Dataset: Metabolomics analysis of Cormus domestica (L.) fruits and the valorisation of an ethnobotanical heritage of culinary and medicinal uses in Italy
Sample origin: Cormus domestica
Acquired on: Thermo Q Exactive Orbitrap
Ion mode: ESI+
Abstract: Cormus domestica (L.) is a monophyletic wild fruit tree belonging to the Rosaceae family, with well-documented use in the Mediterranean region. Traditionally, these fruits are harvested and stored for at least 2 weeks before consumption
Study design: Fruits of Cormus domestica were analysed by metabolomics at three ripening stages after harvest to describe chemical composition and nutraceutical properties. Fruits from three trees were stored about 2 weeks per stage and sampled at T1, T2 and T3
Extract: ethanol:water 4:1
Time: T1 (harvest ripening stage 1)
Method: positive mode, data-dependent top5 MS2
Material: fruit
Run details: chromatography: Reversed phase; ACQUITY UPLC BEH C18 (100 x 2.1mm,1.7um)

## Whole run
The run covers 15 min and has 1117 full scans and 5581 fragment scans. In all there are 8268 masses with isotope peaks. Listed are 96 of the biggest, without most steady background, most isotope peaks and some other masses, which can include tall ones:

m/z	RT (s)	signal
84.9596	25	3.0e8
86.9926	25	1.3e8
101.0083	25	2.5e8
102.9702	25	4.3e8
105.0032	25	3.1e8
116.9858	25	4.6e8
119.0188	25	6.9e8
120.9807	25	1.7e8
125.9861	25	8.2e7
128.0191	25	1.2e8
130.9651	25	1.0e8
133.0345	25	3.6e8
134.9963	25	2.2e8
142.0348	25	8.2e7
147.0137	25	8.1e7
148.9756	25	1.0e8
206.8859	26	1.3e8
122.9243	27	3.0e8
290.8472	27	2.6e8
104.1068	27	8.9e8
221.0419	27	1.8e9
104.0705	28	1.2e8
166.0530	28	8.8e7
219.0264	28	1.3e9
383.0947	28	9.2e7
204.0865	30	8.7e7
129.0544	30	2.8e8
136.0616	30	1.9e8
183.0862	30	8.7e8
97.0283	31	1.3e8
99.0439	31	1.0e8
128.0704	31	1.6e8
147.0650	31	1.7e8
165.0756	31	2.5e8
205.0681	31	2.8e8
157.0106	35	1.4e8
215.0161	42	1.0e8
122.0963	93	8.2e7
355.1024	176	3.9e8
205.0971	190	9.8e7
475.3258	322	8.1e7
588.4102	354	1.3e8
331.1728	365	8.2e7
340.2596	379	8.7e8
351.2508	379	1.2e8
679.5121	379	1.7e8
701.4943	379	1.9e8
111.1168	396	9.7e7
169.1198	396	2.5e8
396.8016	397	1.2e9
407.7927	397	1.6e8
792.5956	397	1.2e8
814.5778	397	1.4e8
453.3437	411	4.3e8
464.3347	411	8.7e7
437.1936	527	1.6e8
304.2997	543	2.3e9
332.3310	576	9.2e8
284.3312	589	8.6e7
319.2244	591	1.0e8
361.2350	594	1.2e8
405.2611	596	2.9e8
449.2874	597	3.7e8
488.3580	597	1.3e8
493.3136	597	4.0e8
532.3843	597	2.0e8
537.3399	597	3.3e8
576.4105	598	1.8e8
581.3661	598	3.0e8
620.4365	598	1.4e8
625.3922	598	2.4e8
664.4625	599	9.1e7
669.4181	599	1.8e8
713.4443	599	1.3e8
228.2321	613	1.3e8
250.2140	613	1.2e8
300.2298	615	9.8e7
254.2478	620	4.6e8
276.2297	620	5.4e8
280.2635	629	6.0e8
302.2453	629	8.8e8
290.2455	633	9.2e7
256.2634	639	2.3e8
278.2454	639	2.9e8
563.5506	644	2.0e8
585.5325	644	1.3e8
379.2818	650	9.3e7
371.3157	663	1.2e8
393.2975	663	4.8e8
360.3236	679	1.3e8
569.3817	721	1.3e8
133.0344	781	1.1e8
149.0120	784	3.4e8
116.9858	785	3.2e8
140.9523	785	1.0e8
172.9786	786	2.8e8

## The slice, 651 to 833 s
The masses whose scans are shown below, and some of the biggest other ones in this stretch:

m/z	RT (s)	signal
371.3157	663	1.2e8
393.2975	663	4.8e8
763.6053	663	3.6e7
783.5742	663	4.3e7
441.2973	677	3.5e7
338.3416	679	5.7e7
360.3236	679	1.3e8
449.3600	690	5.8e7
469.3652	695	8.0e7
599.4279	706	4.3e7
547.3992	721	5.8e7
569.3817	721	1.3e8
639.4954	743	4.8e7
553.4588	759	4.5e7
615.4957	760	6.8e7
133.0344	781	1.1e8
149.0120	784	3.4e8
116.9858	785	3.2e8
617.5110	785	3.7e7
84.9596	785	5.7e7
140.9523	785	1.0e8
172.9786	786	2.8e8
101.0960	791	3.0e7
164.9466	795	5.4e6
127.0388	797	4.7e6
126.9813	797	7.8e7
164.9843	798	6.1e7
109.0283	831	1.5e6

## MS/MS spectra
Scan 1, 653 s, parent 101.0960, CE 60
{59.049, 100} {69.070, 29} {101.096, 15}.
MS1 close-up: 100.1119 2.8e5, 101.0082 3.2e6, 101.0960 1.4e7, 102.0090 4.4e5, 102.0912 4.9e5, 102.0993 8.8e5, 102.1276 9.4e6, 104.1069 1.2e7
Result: The ion is C6H13O+. Confidence 0.99.
Peak formulas, by exact mass: 101.096 precursor | 69.070 C5H9+ loss of CH4O | 59.049 C3H7O+ loss of C3H6

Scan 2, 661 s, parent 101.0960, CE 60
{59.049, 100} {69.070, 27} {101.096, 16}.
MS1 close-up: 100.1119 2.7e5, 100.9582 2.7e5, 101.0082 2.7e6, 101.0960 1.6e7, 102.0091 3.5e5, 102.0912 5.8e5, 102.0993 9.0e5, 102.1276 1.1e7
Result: The ion is C6H13O+. Confidence 0.99.
Peak formulas, by exact mass: 101.096 precursor | 69.070 C5H9+ loss of CH4O | 59.049 C3H7O+ loss of C3H6

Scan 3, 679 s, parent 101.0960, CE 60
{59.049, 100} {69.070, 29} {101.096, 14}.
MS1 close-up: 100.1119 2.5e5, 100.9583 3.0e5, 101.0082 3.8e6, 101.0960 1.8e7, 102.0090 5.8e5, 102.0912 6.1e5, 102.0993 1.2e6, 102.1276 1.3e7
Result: The ion is C6H13O+. Confidence 0.99.
Peak formulas, by exact mass: 101.096 precursor | 69.070 C5H9+ loss of CH4O | 59.049 C3H7O+ loss of C3H6

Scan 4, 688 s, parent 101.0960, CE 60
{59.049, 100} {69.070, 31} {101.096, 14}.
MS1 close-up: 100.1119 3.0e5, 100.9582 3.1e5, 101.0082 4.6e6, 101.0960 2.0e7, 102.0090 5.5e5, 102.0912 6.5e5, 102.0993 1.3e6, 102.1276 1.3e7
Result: The ion is C6H13O+. Confidence 0.99.
Peak formulas, by exact mass: 101.096 precursor | 69.070 C5H9+ loss of CH4O | 59.049 C3H7O+ loss of C3H6

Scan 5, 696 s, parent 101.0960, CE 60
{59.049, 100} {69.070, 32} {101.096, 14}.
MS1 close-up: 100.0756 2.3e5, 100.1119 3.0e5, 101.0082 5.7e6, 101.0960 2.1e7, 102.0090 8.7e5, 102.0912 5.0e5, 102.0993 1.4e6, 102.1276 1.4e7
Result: The ion is C6H13O+. Confidence 0.99. Likely class: Organooxygen compounds.
Peak formulas, by exact mass: 101.096 precursor | 69.070 C5H9+ loss of CH4O | 59.049 C3H7O+ loss of C3H6

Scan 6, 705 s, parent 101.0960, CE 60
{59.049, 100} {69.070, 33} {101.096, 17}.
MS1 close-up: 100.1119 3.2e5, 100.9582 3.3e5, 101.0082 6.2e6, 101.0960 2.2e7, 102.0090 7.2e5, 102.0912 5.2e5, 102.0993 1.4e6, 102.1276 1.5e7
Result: The ion is C6H13O+. Confidence 0.99.
Peak formulas, by exact mass: 101.096 precursor | 69.070 C5H9+ loss of CH4O | 59.049 C3H7O+ loss of C3H6

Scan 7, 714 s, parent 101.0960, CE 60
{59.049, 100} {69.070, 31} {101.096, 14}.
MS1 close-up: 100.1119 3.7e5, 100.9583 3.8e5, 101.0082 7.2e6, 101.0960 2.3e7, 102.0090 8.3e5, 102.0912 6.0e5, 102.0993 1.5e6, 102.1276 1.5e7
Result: The ion is C6H13O+. Confidence 0.99.
Peak formulas, by exact mass: 101.096 precursor | 69.070 C5H9+ loss of CH4O | 59.049 C3H7O+ loss of C3H6

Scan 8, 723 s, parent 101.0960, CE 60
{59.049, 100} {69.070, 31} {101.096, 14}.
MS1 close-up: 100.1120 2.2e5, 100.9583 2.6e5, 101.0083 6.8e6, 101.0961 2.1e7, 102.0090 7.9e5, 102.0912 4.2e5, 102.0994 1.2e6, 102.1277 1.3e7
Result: The ion is C6H13O+. Confidence 0.99.
Peak formulas, by exact mass: 101.096 precursor | 69.070 C5H9+ loss of CH4O | 59.049 C3H7O+ loss of C3H6

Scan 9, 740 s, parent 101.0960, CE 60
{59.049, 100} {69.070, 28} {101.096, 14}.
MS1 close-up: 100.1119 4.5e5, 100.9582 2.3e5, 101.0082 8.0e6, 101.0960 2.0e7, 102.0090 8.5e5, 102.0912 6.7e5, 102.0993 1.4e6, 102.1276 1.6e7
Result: The ion is C6H13O+. Confidence 0.99.
Peak formulas, by exact mass: 101.096 precursor | 69.070 C5H9+ loss of CH4O | 59.049 C3H7O+ loss of C3H6

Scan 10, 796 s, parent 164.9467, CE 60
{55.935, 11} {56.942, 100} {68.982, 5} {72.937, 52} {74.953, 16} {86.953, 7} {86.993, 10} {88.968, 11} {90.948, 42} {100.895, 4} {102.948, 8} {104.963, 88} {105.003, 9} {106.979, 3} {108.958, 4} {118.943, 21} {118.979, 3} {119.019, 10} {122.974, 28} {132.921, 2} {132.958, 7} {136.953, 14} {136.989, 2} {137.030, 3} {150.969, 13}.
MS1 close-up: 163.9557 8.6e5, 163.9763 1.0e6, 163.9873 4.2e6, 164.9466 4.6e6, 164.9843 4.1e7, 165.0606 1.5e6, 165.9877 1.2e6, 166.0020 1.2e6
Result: Reads as inorganic or metal-containing ion. Confidence 0.80. The spectrum may be mixed.

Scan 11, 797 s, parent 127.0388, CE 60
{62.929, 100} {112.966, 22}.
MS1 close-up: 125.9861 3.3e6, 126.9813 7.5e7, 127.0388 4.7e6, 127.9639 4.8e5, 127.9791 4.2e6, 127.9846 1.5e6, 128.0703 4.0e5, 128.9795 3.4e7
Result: The ion is C6H7O3+. This scan alone may not settle the call. Much of the strong signal is not assigned to this ion. The spectrum may be mixed.

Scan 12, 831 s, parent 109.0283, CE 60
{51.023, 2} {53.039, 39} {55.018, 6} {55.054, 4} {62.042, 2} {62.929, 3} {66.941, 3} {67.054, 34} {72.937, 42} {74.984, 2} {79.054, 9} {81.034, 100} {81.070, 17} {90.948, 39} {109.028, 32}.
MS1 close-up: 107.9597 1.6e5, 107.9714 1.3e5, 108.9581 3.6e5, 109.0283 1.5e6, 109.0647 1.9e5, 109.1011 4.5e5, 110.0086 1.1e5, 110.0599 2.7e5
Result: The ion is C6H5O2+. Confidence 1.00.
Peak formulas, by exact mass: 109.028 precursor | 81.034 C5H5O+ loss of CO | 55.018 C3H3O+ loss of C3H2O | 53.039 C4H5+ loss of C2O2
Ranked candidates: 5-Hydroxymethyl-2-furancarboxaldehyde, O=Cc1ccc(CO)o1 as [M+H-H2O]+, p=0.09 | pyrylium-3-carbaldehyde, O=Cc1ccc[o+]c1 as [M]+, p=0.04 | 1,4-benzoquinone, O=C1C=CC(=O)C=C1 as [M+H]+, p=0.04 | 4-oxohexa-2,5-dienoic acid, C=CC(=O)C=CC(=O)O as [M+H-H2O]+, p=0.04 | other, p=0.79

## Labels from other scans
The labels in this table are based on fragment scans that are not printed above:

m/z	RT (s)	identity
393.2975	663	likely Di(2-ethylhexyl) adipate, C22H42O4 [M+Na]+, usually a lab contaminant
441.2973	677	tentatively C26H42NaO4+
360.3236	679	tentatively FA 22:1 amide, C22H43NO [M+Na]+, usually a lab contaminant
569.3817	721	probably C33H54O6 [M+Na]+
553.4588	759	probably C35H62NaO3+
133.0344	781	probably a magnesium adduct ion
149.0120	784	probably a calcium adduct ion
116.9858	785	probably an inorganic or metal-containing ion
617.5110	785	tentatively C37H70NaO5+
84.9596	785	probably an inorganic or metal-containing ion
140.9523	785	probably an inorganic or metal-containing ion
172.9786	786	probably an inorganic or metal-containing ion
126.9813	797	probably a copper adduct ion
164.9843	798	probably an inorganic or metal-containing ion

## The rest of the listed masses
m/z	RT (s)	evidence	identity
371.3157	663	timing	probably [M+H]+ of the molecule that gives 393.2975 (likely Di(2-ethylhexyl) adipate), usually a lab contaminant
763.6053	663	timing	probably [2M+Na]+ of the molecule that gives 393.2975 (likely Di(2-ethylhexyl) adipate), usually a lab contaminant
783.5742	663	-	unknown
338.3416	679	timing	probably [M+H]+ of the molecule that gives 360.3236 (tentatively FA 22:1 amide), usually a lab contaminant
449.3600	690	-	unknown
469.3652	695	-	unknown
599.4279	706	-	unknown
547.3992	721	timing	probably [M+H]+ of the molecule that gives 569.3817 (C33H54O6)
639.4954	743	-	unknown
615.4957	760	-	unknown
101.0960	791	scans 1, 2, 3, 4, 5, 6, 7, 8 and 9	C6H13O+
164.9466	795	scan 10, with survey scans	probably an isotope peak of 162.9496
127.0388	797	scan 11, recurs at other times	probably C6H7O3+ (the spectrum may be mixed) (perhaps background, or a peak's tail)
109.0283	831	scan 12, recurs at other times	C6H5O2+ (perhaps background, or a peak's tail)

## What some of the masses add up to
- At 663 s, 3 masses probably come from one molecule, likely Di(2-ethylhexyl) adipate (C22H42O4), usually a lab contaminant: 393.2975 [M+Na]+, 371.3157 [M+H]+ and 763.6053 [2M+Na]+.
- At 679 s, 2 masses probably come from one molecule, tentatively FA 22:1 amide (C22H43NO), usually a lab contaminant: 360.3236 [M+Na]+ and 338.3416 [M+H]+.
- At 721 s, 2 masses probably come from one molecule, C33H54O6: 569.3817 [M+Na]+ and 547.3992 [M+H]+.